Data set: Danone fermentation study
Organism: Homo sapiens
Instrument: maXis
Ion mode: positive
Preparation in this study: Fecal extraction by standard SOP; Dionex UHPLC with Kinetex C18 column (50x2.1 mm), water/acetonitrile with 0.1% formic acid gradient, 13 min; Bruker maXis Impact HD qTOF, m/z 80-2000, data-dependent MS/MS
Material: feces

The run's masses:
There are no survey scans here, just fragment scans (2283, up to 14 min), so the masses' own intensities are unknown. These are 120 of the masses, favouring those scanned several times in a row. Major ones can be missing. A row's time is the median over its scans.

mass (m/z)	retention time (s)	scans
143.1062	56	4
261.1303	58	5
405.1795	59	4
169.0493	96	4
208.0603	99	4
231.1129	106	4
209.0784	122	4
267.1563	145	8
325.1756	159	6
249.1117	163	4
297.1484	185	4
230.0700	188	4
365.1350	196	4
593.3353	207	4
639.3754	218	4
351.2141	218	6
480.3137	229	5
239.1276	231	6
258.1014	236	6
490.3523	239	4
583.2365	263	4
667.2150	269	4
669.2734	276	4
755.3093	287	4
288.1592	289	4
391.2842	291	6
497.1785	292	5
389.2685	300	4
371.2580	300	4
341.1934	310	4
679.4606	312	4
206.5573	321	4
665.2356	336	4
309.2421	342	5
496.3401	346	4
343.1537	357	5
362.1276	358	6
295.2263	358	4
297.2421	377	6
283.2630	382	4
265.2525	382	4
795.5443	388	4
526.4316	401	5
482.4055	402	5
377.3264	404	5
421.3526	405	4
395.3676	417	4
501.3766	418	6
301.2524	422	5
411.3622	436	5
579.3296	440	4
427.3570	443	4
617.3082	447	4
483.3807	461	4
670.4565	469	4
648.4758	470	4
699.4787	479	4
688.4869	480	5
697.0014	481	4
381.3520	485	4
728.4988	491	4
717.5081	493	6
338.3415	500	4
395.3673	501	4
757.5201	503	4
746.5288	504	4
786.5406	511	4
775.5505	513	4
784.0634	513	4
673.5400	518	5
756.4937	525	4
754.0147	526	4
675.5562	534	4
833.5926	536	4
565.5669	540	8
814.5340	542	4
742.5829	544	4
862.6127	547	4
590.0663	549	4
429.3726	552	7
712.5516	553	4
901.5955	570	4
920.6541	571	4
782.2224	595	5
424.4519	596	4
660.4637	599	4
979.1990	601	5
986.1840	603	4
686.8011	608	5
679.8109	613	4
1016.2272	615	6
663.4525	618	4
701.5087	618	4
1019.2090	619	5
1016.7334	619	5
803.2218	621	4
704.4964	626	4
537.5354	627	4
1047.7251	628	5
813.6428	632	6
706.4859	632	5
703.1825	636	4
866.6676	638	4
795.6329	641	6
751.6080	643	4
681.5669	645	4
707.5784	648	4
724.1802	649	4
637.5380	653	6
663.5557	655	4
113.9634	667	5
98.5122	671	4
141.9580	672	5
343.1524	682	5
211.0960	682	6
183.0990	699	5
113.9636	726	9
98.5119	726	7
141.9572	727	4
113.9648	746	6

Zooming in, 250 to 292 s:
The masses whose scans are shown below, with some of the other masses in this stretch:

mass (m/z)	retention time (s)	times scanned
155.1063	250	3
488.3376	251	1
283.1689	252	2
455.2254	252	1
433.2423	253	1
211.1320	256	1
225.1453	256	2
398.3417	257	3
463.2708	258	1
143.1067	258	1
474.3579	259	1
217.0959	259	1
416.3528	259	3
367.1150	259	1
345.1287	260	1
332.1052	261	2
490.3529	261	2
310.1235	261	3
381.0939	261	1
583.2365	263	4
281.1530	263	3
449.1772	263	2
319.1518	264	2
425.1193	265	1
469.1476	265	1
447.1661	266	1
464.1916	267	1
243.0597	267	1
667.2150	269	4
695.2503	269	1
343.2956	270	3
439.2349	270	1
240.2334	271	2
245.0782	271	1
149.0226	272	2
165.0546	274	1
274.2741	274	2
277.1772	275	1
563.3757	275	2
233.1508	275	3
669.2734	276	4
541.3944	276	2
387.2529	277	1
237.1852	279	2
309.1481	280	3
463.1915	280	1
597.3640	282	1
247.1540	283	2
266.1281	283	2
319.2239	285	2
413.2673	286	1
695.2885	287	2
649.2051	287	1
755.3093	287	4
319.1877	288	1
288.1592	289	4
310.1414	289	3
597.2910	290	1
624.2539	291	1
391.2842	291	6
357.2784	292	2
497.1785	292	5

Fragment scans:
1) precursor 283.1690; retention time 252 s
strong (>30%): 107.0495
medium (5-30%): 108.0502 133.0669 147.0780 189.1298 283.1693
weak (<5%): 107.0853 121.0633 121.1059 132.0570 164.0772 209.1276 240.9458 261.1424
C19H23O2+; most likely C19H22O2 as [M+H]+. No structure assigned. This scan alone may not settle the call.
Fragment ions: 283.1693 precursor; 107.0495 C7H7O+

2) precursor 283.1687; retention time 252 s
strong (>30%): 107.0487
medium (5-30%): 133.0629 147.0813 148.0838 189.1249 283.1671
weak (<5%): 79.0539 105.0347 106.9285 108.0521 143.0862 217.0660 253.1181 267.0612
C19H23O2+; most likely C19H22O2 as [M+H]+. No structure assigned. This scan alone may not settle the call.
Fragment ions: 283.1671 precursor; 147.0813 C10H11O+; 107.0487 C7H7O+

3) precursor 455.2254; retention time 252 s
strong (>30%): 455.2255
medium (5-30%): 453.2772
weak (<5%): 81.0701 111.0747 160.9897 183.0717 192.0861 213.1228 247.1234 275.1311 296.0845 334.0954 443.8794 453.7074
Ion formula probably C21H36NaO9+. This scan alone may not settle the call.

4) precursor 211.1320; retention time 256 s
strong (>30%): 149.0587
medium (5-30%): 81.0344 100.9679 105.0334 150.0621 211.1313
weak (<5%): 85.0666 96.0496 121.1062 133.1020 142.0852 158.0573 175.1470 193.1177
Ion formula C12H19O3+; adduct and structure open. This scan alone may not settle the call.
Fragment ions: 211.1313 precursor; 149.0587 C9H9O2+; 133.1020 C10H13+ (loss of C2H6O3); 105.0334 C7H5O+; 81.0344 C5H5O+

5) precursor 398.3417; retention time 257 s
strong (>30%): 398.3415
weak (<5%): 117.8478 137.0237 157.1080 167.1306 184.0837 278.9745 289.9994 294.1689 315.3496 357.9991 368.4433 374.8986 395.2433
Ion formula C27H44NO+; adduct and structure open. Another ion of the same compound would help confirm this.

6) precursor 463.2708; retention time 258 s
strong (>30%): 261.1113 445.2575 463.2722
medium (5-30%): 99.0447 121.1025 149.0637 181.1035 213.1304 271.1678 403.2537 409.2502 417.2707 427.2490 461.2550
Ion formula C26H39O7+; adduct and structure open. This scan alone may not settle the call.

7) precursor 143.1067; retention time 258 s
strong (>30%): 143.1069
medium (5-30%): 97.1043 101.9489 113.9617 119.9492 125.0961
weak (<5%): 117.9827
C8H15O2+; most likely C8H14O2 as [M+H]+. No structure assigned.

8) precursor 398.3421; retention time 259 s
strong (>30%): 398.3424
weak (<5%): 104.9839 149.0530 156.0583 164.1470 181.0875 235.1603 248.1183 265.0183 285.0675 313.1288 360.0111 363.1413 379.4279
Ion formula probably C27H44NO+. Another ion of the same compound would help confirm this.

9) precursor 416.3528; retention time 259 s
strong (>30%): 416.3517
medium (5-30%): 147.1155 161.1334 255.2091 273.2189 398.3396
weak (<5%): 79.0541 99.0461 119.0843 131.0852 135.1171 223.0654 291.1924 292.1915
[M+H]+ of C27H45NO2; best candidate, uncertain: Tomatidine, CC1CCC2(NC1)OC1CC3C4CCC5CC(O)CCC5(C)C4CCC3(C)C1C2C. Class: Steroids and steroid derivatives.
Fragment ions: 416.3517 precursor; 398.3396 C27H44NO+ (loss of H2O); 273.2189 C19H29O+; 255.2091 C19H27+; 161.1334 C12H17+; 147.1155 C11H15+; 135.1171 C10H15+; 131.0852 C10H11+; 119.0843 C9H11+; 79.0541 C6H7+
Structure candidates for C27H45NO2 [M+H]+, most likely first: Tomatidine, CC1CCC2(NC1)OC1CC3C4CCC5CC(O)CCC5(C)C4CCC3(C)C1C2C: 58%; CC1C2C(CC3C4CCC5CC(O)CCC5(C)C4CCC32C)OC12CCCCN2C: 5%; other: 37%

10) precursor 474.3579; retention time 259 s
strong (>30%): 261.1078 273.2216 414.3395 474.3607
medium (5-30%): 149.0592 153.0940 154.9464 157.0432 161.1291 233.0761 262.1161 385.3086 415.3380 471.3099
Ion formula probably C29H48NO4+.
Fragment ions: 474.3607 precursor; 414.3395 C27H44NO2+ (loss of C2H4O2); 385.3086 C26H41O2+ (loss of C3H7NO2); 273.2216 C19H29O+; 149.0592 C9H9O2+
Structure candidates for C29H47NO4 [M+H]+, most likely first: 23-acetoxysoladulcidine, CC(=O)OC1CC(C)CNC12OC1CC3C4CCC5CC(O)CCC5(C)C4CCC3(C)C1C2C: 15%; other: 85%

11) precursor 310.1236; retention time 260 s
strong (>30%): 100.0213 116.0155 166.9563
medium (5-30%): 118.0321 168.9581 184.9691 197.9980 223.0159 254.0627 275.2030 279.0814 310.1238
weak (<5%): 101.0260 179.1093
C12H25NO4PS+; most likely C12H24NO4PS as [M+H]+. No structure assigned.
Fragment ions: 310.1238 precursor; 279.0814 C11H20O4PS+ (loss of CH5N); 254.0627 C8H17NO4PS+ (loss of C4H8); 197.9980 C4H9NO4PS+; 166.9563 C3H4O4PS+; 118.0321 C4H8NOS+; 116.0155 C4H6NOS+; 100.0213 C4H6NS+

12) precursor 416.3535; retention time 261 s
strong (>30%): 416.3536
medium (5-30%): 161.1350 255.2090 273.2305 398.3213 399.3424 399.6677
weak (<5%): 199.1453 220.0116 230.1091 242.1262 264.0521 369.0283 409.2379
Ion formula probably C27H46NO2+.

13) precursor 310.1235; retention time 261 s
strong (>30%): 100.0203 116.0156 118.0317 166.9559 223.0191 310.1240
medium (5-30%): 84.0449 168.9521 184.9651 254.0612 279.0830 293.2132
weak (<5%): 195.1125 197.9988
C12H25NO4PS+; most likely C12H24NO4PS as [M+H]+. No structure assigned.
Fragment ions: 310.1240 precursor; 279.0830 C11H20O4PS+ (loss of CH5N); 254.0612 C8H17NO4PS+ (loss of C4H8); 223.0191 C7H12O4PS+ (loss of C5H13N); 195.1125 C8H20O3P+; 166.9559 C3H4O4PS+; 118.0317 C4H8NOS+; 116.0156 C4H6NOS+; 100.0203 C4H6NS+; 84.0449 C4H6NO+

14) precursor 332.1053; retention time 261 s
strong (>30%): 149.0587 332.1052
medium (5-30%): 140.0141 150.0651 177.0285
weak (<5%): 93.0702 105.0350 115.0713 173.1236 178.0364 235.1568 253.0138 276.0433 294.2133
Elutes with scan 11, and the two masses fit one molecule, C12H24NO4PS, as [M+H]+ there and [M+Na]+ here. Without that clue: C18H19ClNO3+; most likely C18H18ClNO3 as [M+H]+. No structure assigned. This scan alone may not settle the call.
Fragment ions: 332.1052 precursor; 276.0433 C14H11ClNO3+ (loss of C4H8); 149.0587 C9H9O2+

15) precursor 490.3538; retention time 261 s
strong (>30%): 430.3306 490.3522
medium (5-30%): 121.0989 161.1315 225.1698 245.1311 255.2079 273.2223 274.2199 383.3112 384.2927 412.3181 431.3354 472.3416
Ion formula probably C29H48NO5+.
Fragment ions: 490.3522 precursor; 472.3416 C29H46NO4+ (loss of H2O); 430.3306 C27H44NO3+ (loss of C2H4O2); 412.3181 C27H42NO2+ (loss of C2H6O3); 384.2927 C25H38NO2+; 273.2223 C19H29O+; 245.1311 C19H17+; 161.1315 C12H17+

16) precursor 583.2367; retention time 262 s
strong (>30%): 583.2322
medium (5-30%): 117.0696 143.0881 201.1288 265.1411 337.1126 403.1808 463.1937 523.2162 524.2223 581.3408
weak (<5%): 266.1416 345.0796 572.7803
Ion formula probably C26H40NaO13+. This scan alone may not settle the call.
Fragment ions: 583.2322 precursor; 403.1808 C15H31O12+; 201.1288 C14H17O+; 117.0696 C9H9+

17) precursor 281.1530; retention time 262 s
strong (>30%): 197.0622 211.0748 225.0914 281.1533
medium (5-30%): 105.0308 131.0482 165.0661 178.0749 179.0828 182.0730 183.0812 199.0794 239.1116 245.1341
C19H21O2+; most likely C19H20O2 as [M+H]+. No structure assigned.
Fragment ions: 281.1533 precursor; 245.1341 C19H17+ (loss of 2 H2O); 225.0914 C15H13O2+ (loss of C4H8); 211.0748 C14H11O2+ (loss of C5H10); 183.0812 C13H11O+ (loss of C6H10O); 131.0482 C9H7O+
Structure candidates for C19H20O2 [M+H]+, most likely first: 4-O-Methylhonokiol, C=CCc1ccc(O)c(-c2ccc(OC)c(CC=C)c2)c1: 33%; 2-(4-methoxy-3-prop-2-enylphenyl)-6-prop-2-enylphenol, C=CCc1cc(-c2cccc(CC=C)c2O)ccc1OC: 5%; [1,1'-Biphenyl]-4-ol, 2'-methoxy-3,5'-di-2-propenyl-, C=CCc1ccc(OC)c(-c2ccc(O)c(CC=C)c2)c1: 4%; other: 58%

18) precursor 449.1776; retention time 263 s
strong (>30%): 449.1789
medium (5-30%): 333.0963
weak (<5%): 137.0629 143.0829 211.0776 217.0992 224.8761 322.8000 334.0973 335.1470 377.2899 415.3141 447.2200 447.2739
Ion formula probably C21H30NaO9+. This scan alone may not settle the call.

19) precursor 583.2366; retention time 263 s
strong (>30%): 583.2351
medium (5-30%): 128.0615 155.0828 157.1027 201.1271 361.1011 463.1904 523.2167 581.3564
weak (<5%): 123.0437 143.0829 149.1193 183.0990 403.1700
Ion formula C26H40NaO13+; adduct and structure open. This scan alone may not settle the call.
Fragment ions: 583.2351 precursor; 463.1904 C22H32NaO9+; 403.1700 C20H28NaO7+; 201.1271 C14H17O+; 183.0990 C8H16NaO3+; 123.0437 C7H7O2+

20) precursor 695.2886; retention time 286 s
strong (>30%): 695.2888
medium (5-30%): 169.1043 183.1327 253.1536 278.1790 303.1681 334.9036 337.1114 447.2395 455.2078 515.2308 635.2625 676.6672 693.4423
Ion formula C32H48NaO15+; adduct and structure open. This scan alone may not settle the call.

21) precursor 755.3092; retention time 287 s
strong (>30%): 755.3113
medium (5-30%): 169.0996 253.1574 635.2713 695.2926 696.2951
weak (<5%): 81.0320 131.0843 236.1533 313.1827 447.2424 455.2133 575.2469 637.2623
Ion formula C34H52NaO17+; adduct and structure open. This scan alone may not settle the call.
Fragment ions: 755.3113 precursor; 575.2469 C28H40NaO11+; 447.2424 C18H39O12+; 313.1827 C13H29O8+

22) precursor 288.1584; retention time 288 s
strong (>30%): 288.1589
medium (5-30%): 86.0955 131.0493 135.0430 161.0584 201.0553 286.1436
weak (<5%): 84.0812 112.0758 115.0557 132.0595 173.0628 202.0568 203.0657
C17H22NO3+; most likely C17H21NO3 as [M+H]+. No structure assigned.
Fragment ions: 288.1589 precursor; 201.0553 C12H9O3+ (loss of C5H13N); 161.0584 C10H9O2+; 135.0430 C8H7O2+; 131.0493 C9H7O+; 112.0758 C6H10NO+; 86.0955 C5H12N+; 84.0812 C5H10N+
Structure candidates for C17H21NO3 [M+H]+, most likely first: 5-(1,3-benzodioxol-5-yl)-1-piperidin-1-ylpent-4-en-1-one, O=C(CCC=Cc1ccc2c(c1)OCO2)N1CCCCC1 (in silico): 15%; other: 85%

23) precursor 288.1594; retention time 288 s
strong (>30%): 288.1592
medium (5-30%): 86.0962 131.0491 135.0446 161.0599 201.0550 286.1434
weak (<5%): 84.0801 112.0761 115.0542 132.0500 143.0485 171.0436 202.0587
C17H22NO3+; most likely C17H21NO3 as [M+H]+. No structure assigned.
Fragment ions: 288.1592 precursor; 201.0550 C12H9O3+ (loss of C5H13N); 171.0436 C11H7O2+; 161.0599 C10H9O2+; 143.0485 C10H7O+; 135.0446 C8H7O2+; 131.0491 C9H7O+; 115.0542 C9H7+; 112.0761 C6H10NO+; 86.0962 C5H12N+; 84.0801 C5H10N+
Structure candidates for C17H21NO3 [M+H]+, most likely first: 5-(1,3-benzodioxol-5-yl)-1-piperidin-1-ylpent-4-en-1-one, O=C(CCC=Cc1ccc2c(c1)OCO2)N1CCCCC1 (in silico): 15%; other: 85%

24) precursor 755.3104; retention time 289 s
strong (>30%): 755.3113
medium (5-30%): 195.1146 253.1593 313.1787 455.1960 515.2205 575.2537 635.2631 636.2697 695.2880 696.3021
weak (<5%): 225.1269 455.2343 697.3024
Ion formula probably C34H52NaO17+.
Fragment ions: 755.3113 precursor; 695.2880 C32H48NaO15+ (loss of C2H4O2); 515.2205 C26H36NaO9+; 253.1593 C18H21O+; 225.1269 C16H17O+

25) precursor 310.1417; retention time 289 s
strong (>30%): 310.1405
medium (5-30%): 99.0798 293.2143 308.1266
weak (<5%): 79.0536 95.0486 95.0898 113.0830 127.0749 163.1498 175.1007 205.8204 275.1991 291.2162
Elutes with scan 22, and the two masses fit one molecule, C17H21NO3, as [M+H]+ there and [M+Na]+ here. The ion is then C17H21NNaO3+.

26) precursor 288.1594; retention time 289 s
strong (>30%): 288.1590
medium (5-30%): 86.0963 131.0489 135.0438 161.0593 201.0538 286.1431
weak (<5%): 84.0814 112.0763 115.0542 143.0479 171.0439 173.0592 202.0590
C17H22NO3+; most likely C17H21NO3 as [M+H]+. No structure assigned.
Fragment ions: 288.1590 precursor; 201.0538 C12H9O3+ (loss of C5H13N); 173.0592 C11H9O2+; 171.0439 C11H7O2+; 161.0593 C10H9O2+; 143.0479 C10H7O+; 135.0438 C8H7O2+; 131.0489 C9H7O+; 115.0542 C9H7+; 112.0763 C6H10NO+; 86.0963 C5H12N+; 84.0814 C5H10N+
Structure candidates for C17H21NO3 [M+H]+, most likely first: 5-(1,3-benzodioxol-5-yl)-1-piperidin-1-ylpent-4-en-1-one, O=C(CCC=Cc1ccc2c(c1)OCO2)N1CCCCC1 (in silico): 15%; other: 85%

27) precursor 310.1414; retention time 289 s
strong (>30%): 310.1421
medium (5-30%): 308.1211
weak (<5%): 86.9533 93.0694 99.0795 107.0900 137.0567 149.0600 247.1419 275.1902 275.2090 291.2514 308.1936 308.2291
Comes out with scan 22, and together they fit one molecule, C17H21NO3, as [M+H]+ there and [M+Na]+ here. The ion is then C17H21NNaO3+.

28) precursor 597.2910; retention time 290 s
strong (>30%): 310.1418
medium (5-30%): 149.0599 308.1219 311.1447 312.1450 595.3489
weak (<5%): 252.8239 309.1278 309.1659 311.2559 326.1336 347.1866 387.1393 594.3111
Comes out with scan 22, and the two masses fit one molecule, C17H21NO3, as [M+H]+ there and [2M+Na]+ here. The ion is then C34H42N2NaO6+.
Fragment ions: 149.0599 C9H9O2+

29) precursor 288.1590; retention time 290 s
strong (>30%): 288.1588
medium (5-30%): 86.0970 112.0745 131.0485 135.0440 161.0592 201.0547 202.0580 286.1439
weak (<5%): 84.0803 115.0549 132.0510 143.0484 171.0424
C17H22NO3+; most likely C17H21NO3 as [M+H]+. No structure assigned. Class: Benzodioxoles.
Fragment ions: 288.1588 precursor; 201.0547 C12H9O3+ (loss of C5H13N); 171.0424 C11H7O2+; 161.0592 C10H9O2+; 143.0484 C10H7O+; 135.0440 C8H7O2+; 131.0485 C9H7O+; 115.0549 C9H7+; 112.0745 C6H10NO+; 86.0970 C5H12N+; 84.0803 C5H10N+
Structure candidates for C17H21NO3 [M+H]+, most likely first: 5-(1,3-benzodioxol-5-yl)-1-piperidin-1-ylpent-4-en-1-one, O=C(CCC=Cc1ccc2c(c1)OCO2)N1CCCCC1 (in silico): 15%; other: 85%

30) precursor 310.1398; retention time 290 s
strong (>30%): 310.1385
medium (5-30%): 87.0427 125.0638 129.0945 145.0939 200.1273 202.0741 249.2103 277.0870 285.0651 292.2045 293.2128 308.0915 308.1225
Comes out with scan 22, and together they fit one molecule, C17H21NO3, as [M+H]+ there and [M+Na]+ here. The ion is then C17H21NNaO3+.

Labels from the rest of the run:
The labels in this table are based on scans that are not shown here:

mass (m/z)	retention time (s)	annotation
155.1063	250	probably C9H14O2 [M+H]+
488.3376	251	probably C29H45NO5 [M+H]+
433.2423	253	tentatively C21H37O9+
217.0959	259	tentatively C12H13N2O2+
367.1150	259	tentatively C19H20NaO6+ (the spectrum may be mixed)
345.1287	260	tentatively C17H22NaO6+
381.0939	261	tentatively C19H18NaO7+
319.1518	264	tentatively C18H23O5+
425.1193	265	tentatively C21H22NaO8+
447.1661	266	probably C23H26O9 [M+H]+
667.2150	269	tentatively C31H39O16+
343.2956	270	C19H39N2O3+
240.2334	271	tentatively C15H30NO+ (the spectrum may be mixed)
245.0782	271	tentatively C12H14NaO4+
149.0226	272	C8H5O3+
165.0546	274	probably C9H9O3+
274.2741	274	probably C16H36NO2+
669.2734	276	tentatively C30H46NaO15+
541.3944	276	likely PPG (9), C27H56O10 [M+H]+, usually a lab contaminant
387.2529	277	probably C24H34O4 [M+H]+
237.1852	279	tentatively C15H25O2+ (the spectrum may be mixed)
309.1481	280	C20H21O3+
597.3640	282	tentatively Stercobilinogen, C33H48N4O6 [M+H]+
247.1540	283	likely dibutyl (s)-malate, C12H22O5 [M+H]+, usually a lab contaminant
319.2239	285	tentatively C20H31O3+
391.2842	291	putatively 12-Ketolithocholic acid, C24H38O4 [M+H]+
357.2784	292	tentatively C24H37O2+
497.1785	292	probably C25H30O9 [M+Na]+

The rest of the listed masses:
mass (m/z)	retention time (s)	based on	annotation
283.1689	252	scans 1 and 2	probably C19H22O2 [M+H]+
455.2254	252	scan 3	tentatively C21H36NaO9+
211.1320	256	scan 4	probably C12H19O3+
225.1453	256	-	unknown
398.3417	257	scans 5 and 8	probably C27H44NO+
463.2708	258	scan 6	probably C26H39O7+
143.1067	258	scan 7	probably C8H14O2 [M+H]+
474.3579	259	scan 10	tentatively C29H48NO4+
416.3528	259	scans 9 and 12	tentatively Tomatidine, C27H45NO2 [M+H]+
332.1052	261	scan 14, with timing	probably C18H18ClNO3 [M+H]+, though it may just be [M+Na]+ of the molecule that gives 310.1235 (C12H24NO4PS)
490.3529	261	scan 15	tentatively C29H48NO5+
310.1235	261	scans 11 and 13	probably C12H24NO4PS [M+H]+
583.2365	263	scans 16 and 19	tentatively C26H40NaO13+
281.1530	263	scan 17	probably C19H20O2 [M+H]+
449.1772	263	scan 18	tentatively C21H30NaO9+
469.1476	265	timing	probably [M+Na]+ of the molecule that gives 447.1661 (C23H26O9)
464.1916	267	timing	probably [M+NH4]+ of the molecule that gives 447.1661 (C23H26O9)
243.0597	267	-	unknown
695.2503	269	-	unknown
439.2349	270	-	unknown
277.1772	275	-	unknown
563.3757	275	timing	probably [M+Na]+ of the molecule that gives 541.3944 (likely PPG (9)), usually a lab contaminant
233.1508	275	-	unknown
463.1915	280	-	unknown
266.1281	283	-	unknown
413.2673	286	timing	probably [M+Na]+ of the molecule that gives 391.2842 (putatively 12-Ketolithocholic acid)
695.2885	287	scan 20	probably C32H48NaO15+
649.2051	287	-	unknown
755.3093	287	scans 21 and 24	probably C34H52NaO17+
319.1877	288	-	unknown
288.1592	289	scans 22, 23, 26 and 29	probably C17H21NO3 [M+H]+
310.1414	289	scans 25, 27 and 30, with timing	probably [M+Na]+ of the molecule that gives 288.1592 (C17H21NO3)
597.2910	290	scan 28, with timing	probably [2M+Na]+ of the molecule that gives 288.1592 (C17H21NO3)
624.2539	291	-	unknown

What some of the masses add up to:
- At 266 s, 3 masses probably come from one molecule, C23H26O9: 447.1661 [M+H]+, 469.1476 [M+Na]+ and 464.1916 [M+NH4]+.
- At 276 s, 2 masses probably come from one molecule, likely PPG (9) (C27H56O10), usually a lab contaminant: 541.3944 [M+H]+ and 563.3757 [M+Na]+.
- At 289 s, 3 masses probably come from one molecule, C17H21NO3: 288.1592 [M+H]+, 310.1414 [M+Na]+ and 597.2910 [2M+Na]+.
- At 291 s, 2 masses probably come from one molecule, putatively 12-Ketolithocholic acid (C24H38O4): 391.2842 [M+H]+ and 413.2673 [M+Na]+.